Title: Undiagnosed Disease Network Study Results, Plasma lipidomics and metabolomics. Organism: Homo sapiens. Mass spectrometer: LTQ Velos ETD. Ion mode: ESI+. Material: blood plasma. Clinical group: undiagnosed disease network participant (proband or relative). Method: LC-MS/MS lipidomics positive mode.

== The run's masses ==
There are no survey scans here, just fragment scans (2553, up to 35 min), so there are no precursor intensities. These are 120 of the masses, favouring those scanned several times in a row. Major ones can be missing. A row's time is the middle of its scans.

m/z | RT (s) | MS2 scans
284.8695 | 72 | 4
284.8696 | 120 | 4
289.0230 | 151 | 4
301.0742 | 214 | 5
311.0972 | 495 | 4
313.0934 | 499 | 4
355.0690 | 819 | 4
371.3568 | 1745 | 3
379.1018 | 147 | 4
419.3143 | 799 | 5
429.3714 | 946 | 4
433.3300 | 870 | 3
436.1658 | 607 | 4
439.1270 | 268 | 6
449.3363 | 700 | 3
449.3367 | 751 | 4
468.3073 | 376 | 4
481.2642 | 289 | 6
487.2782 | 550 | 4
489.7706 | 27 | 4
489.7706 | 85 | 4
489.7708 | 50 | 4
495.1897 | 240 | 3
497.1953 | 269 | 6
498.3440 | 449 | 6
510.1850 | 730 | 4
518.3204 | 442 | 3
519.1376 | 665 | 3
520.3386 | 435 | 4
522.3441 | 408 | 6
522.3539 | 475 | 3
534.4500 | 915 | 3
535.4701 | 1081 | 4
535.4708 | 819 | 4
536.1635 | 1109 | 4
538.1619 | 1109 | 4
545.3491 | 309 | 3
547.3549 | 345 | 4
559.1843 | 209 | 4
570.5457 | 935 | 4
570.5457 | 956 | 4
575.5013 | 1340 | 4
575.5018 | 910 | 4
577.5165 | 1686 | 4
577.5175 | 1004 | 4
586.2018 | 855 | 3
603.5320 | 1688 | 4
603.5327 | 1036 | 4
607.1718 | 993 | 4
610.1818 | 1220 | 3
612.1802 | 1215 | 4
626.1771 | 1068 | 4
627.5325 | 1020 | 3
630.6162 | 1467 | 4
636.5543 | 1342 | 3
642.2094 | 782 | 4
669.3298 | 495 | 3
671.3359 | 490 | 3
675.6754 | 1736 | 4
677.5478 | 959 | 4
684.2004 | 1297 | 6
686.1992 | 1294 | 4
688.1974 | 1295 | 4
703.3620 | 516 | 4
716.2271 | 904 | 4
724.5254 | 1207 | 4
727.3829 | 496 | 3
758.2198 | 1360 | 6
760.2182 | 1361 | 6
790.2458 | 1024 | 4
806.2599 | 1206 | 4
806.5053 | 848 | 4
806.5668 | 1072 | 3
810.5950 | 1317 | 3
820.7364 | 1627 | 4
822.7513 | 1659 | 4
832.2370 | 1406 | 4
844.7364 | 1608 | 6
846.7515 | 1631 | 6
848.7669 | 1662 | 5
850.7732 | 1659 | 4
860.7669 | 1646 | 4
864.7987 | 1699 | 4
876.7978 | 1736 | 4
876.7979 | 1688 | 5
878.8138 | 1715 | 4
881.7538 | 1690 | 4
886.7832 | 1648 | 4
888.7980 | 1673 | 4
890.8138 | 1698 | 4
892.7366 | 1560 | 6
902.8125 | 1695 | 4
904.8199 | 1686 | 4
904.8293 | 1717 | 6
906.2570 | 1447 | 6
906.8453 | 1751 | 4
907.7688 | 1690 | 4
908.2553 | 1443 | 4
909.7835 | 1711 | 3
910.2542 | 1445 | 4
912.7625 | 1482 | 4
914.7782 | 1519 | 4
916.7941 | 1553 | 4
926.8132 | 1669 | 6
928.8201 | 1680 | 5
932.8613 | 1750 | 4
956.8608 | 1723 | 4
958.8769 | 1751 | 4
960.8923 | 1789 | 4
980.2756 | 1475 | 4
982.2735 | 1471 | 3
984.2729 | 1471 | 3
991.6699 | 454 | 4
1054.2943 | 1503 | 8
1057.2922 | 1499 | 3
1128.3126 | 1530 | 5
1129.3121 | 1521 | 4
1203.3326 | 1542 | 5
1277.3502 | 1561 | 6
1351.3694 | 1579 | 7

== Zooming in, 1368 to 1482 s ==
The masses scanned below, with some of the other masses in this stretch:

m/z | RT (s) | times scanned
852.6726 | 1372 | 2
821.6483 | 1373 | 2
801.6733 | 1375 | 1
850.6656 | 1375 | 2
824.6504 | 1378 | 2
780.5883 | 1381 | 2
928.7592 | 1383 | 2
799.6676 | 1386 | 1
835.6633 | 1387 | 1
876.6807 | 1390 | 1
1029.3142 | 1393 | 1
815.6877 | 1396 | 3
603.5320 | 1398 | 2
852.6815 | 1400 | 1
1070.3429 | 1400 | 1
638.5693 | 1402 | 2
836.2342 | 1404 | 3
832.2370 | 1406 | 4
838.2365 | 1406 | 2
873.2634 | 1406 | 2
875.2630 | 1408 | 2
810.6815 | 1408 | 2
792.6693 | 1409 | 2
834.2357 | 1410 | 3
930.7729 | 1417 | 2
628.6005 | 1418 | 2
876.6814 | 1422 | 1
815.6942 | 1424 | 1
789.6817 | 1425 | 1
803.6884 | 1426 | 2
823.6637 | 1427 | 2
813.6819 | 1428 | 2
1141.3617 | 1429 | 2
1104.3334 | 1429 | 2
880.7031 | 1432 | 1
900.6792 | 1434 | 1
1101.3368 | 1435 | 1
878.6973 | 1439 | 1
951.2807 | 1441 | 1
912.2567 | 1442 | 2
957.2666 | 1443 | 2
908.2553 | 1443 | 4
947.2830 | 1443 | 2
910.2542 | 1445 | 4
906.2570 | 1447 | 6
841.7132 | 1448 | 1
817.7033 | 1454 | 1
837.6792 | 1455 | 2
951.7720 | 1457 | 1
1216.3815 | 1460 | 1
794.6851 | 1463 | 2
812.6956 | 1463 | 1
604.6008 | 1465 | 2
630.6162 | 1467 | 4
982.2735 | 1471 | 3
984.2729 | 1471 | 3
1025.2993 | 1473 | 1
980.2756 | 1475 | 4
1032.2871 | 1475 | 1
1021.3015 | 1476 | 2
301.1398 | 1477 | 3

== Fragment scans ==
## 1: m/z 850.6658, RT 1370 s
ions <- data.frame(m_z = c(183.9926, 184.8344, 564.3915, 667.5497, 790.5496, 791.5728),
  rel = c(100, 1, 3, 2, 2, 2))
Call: Probably PC 42:3, C50H94NO8P, as [M+H-H2O]+. This scan alone may not settle the call. Estimated probability 0.73.
Assigned peaks:
- 183.9926 C7H5O4P+•

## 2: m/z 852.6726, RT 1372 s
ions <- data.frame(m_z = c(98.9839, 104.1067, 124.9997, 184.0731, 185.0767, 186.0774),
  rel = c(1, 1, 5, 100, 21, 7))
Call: Probably PC O-42:5, C50H92NO7P, as [M+H]+. The selected precursor is its M+2 isotope peak. Estimated probability 0.75.

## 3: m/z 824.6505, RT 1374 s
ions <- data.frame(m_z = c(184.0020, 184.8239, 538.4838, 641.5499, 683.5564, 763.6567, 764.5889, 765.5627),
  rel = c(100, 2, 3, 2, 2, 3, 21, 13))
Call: Tentative composition C48H91NO7P+. Estimated probability 0.84. Class: Glycerophospholipids.

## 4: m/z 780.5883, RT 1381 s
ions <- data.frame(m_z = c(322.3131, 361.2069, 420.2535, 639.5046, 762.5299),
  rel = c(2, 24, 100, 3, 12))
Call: A weak lead: PE 40:3, C45H84NO8P, [M+H-H2O]+. This scan alone may not settle the call. Estimated probability 0.59.
Assigned peaks:
- 420.2535 C27H34NO3+

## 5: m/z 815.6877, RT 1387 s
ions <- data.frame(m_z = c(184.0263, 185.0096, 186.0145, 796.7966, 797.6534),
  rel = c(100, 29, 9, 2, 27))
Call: Tentative composition C47H94N2O6P+. The selected precursor is its M+2 isotope peak.

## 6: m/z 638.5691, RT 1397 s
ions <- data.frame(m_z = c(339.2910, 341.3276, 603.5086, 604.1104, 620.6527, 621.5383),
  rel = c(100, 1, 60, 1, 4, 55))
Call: Composition C39H76NO5+; not identified further. This scan alone may not settle the call.

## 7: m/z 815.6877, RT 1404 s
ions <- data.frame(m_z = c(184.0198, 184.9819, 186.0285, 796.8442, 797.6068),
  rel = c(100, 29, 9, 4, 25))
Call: Tentative composition C47H94N2O6P+. The selected precursor is its M+2 isotope peak.

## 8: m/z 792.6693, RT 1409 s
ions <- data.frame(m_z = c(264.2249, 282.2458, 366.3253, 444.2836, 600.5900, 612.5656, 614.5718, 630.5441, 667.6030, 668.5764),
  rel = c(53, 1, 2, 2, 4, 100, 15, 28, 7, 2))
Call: Probably HexCer 42:2;O2, C48H91NO8, as [M+H-H2O]+. This scan alone may not settle the call. Estimated probability 0.74.
Assigned peaks:
- 630.5441 C40H72NO4+
- 667.6030 C45H79O3+

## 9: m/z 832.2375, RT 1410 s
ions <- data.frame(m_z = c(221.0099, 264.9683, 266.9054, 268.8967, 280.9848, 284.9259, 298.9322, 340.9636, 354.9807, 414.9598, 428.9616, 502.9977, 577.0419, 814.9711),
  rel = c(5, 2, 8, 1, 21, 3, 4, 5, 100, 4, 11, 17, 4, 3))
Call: Reads as siloxane background ion. This scan alone may not settle the call. Estimated probability 0.93.

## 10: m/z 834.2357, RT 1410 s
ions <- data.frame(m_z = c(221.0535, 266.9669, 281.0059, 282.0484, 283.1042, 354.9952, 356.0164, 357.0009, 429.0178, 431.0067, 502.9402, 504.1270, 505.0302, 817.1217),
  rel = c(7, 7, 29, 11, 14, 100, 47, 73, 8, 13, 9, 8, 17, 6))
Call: Reads as siloxane background ion. This scan alone may not settle the call. Estimated probability 0.93.

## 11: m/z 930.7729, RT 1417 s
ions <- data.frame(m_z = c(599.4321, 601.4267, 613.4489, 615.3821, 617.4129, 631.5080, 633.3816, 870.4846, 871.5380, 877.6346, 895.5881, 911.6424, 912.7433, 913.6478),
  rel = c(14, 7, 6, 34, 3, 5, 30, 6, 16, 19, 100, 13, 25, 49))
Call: Tentative composition C57H104NO8+. This scan alone may not settle the call. Some main peaks are unassigned, so the spectrum may be mixed.

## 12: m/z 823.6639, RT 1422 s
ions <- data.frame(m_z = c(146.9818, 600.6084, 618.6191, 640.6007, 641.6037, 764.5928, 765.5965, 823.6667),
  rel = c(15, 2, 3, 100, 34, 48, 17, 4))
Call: Likely formula C46H93N2O6P ([M+Na]+, ion C46H93N2NaO6P+). Estimated probability 0.90.
Assigned peaks:
- 146.9818 C2H5NaO4P+
- 764.5928 C43H84NNaO6P+ (loss of C3H9N)
- 823.6667 C46H93N2NaO6P+ precursor

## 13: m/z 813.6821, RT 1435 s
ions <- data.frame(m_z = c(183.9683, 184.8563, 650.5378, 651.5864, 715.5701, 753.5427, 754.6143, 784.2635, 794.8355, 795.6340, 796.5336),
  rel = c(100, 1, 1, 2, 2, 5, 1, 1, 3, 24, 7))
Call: Tentative composition C47H94N2O6P+. This scan alone may not settle the call.

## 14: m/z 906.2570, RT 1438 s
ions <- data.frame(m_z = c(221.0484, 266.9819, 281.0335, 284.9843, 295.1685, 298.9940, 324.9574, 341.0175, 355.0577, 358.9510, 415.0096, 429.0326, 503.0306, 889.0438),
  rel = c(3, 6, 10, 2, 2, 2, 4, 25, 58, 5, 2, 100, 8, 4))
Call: Reads as siloxane background ion. This scan alone may not settle the call. Estimated probability 0.93.

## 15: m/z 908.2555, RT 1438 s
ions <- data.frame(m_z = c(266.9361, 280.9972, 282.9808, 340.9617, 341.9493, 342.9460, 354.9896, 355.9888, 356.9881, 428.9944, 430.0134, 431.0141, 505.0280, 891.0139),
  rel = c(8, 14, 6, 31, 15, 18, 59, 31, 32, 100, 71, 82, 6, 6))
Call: Reads as siloxane background ion. This scan alone may not settle the call. Estimated probability 0.93.

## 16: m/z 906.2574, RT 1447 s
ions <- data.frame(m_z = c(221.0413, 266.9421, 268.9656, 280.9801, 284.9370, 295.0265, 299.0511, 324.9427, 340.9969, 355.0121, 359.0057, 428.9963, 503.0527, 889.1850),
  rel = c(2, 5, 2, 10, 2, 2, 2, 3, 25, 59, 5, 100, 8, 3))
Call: Reads as siloxane background ion. This scan alone may not settle the call. Estimated probability 0.93.

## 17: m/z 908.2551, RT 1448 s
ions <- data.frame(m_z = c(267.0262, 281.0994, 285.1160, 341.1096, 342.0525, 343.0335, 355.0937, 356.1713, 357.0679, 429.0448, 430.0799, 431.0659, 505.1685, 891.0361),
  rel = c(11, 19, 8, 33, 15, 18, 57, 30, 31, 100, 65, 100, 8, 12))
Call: Reads as siloxane background ion. This scan alone may not settle the call. Estimated probability 0.93.

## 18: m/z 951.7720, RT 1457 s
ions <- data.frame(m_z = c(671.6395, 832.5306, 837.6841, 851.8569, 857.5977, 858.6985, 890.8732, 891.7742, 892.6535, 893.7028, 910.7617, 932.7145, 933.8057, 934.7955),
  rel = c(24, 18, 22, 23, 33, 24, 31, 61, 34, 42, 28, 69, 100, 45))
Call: Tentative composition C59H103N2O7+. Another ion of the same compound would help confirm this.

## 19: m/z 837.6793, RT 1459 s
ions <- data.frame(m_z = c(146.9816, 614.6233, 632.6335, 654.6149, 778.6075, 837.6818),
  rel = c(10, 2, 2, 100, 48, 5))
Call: Probably SM 42:1;O2, C47H95N2O6P, as [M+Na]+. Estimated probability 0.83.
Assigned peaks:
- 146.9816 C2H5NaO4P+
- 778.6075 C44H86NNaO6P+ (loss of C3H9N)
- 837.6818 C47H95N2NaO6P+ precursor

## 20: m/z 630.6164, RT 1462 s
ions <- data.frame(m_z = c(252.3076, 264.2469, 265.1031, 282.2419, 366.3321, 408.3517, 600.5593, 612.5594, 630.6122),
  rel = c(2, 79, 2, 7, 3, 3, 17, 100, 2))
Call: Reads as inorganic or metal-containing ion. Estimated probability 0.80.

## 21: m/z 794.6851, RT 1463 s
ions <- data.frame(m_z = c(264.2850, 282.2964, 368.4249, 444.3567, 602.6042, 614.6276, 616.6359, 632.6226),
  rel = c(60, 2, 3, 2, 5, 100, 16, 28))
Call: Tentative composition C48H92NO7+.

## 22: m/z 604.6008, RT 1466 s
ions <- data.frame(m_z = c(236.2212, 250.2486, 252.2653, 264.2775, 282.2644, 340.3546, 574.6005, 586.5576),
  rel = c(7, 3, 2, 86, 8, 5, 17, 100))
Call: Composition C40H78NO2+; not identified further. This scan alone may not settle the call. Some main peaks are unassigned, so the spectrum may be mixed.

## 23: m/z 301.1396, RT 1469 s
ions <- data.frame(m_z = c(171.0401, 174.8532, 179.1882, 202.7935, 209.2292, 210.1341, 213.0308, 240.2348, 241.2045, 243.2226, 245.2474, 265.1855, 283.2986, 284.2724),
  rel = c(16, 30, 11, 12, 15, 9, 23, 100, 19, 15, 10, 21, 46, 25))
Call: Composition C16H22NaO4+; not identified further. Another ion of the same compound would help confirm this.

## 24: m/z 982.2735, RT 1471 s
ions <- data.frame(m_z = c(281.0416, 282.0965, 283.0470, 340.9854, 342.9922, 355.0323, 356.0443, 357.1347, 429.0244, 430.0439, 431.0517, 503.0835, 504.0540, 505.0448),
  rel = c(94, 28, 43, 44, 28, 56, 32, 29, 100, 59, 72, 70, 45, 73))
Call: Reads as siloxane background ion. This scan alone may not settle the call. Estimated probability 0.93.

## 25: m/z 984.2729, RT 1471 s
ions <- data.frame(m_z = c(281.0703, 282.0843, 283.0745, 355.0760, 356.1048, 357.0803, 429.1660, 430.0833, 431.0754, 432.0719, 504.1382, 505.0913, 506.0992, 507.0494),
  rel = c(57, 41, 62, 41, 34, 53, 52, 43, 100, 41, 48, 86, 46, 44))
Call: Reads as siloxane background ion. This scan alone may not settle the call. Estimated probability 0.93.

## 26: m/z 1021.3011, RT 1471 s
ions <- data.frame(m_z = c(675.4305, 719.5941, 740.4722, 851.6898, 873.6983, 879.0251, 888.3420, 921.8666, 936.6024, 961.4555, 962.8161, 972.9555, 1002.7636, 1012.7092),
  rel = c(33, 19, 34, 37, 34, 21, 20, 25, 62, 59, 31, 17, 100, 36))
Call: Tentative composition C47H54N2NaO22+. Another ion of the same compound would help confirm this.

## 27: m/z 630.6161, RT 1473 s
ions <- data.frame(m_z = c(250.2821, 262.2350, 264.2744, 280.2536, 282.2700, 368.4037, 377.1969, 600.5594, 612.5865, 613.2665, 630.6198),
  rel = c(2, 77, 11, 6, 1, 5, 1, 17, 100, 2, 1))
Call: Tentative composition C42H80NO2+. This scan alone may not settle the call. Some main peaks are unassigned, so the spectrum may be mixed.

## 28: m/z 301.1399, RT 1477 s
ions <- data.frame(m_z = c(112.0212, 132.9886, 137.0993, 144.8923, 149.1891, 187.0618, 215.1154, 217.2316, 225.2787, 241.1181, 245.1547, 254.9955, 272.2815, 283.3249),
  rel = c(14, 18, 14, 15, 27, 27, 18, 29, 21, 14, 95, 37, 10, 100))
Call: Tentative composition C16H22NaO4+. This scan alone may not settle the call.

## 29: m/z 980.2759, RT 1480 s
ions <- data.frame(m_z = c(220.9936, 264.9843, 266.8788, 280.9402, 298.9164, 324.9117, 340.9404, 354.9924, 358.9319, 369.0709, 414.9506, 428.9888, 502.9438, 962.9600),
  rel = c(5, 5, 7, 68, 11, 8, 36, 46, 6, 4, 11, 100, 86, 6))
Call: Likely formula C45H51NO22 ([M+Na]+, ion C45H51NNaO22+). This scan alone may not settle the call. Estimated probability 0.88.
Assigned peaks:
- 354.9924 C13H7O12+
- 414.9506 C9H5NO18+•

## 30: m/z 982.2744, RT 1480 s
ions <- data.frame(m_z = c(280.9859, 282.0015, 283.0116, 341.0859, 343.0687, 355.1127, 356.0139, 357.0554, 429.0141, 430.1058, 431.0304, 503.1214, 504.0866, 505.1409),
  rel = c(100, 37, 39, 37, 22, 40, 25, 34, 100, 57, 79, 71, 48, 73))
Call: Tentative composition C43H52NO25+. This scan alone may not settle the call. Estimated probability 0.70.
Assigned peaks:
- 341.0859 C15H17O9+
- 343.0687 C17H13NO7+•
- 429.0141 C12H13O17+
- 430.1058 C28H16NO4+
- 431.0304 C12H15O17+
- 503.1214 C27H21NO9+•

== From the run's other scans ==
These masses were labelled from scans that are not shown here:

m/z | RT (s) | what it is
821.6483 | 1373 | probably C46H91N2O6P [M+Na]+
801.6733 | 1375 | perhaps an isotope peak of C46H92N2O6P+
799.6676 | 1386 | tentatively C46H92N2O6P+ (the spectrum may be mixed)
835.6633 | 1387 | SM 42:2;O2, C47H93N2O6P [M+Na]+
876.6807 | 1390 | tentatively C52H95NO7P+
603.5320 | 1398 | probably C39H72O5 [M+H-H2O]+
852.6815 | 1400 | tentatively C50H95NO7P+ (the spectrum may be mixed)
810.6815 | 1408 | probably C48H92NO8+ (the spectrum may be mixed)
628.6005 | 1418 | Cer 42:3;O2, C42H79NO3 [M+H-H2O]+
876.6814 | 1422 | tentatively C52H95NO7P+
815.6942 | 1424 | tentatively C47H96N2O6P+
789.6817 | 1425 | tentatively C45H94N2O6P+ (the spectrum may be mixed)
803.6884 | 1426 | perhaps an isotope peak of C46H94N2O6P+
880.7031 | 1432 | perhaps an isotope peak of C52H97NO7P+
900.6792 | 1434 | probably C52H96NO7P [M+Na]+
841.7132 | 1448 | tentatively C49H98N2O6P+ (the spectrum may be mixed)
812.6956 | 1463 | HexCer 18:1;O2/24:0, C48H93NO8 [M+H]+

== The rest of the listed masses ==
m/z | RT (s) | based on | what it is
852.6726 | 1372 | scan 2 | perhaps an isotope peak of C50H93NO7P+
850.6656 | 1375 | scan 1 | likely PC 42:3, C50H94NO8P [M+H-H2O]+
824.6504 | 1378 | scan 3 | tentatively C48H91NO7P+
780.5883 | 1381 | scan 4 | tentatively PE 40:3, C45H84NO8P [M+H-H2O]+
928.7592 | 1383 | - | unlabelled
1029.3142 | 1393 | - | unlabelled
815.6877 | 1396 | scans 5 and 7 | perhaps an isotope peak of C47H94N2O6P+
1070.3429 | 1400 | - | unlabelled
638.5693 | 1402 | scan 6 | probably C39H76NO5+
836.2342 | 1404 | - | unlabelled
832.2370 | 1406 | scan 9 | probably a siloxane background ion
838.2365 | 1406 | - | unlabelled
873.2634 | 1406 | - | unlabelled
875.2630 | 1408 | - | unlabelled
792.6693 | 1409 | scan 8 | likely HexCer 42:2;O2, C48H91NO8 [M+H-H2O]+
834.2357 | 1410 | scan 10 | probably a siloxane background ion
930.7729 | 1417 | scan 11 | tentatively C57H104NO8+ (the spectrum may be mixed)
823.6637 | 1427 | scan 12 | probably C46H93N2O6P [M+Na]+
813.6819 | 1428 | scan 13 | tentatively C47H94N2O6P+
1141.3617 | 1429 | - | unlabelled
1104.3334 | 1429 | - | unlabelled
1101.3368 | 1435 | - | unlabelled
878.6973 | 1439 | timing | probably [M+H]+ of the molecule that gives 900.6792 (C52H96NO7P)
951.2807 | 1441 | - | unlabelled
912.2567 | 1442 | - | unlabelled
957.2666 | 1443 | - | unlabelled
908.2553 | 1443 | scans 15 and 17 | probably a siloxane background ion
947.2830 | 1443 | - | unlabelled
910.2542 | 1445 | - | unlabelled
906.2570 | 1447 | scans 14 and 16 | probably a siloxane background ion
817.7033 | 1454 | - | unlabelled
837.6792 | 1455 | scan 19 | likely SM 42:1;O2, C47H95N2O6P [M+Na]+
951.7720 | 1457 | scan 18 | tentatively C59H103N2O7+
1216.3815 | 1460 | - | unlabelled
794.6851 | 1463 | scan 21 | tentatively C48H92NO7+
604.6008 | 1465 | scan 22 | probably C40H78NO2+ (the spectrum may be mixed)
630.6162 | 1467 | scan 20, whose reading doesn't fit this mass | unlabelled
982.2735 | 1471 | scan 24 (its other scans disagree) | probably a siloxane background ion
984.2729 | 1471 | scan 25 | probably a siloxane background ion
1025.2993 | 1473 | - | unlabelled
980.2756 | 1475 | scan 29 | probably C45H51NO22 [M+Na]+
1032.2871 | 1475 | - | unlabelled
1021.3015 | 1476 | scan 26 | tentatively C47H54N2NaO22+
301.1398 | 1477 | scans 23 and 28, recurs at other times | probably C16H22NaO4+ (perhaps background, or a peak's tail)

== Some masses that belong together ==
- At 1434 s, 2 masses probably come from one molecule, C52H96NO7P: 900.6792 [M+Na]+ and 878.6973 [M+H]+.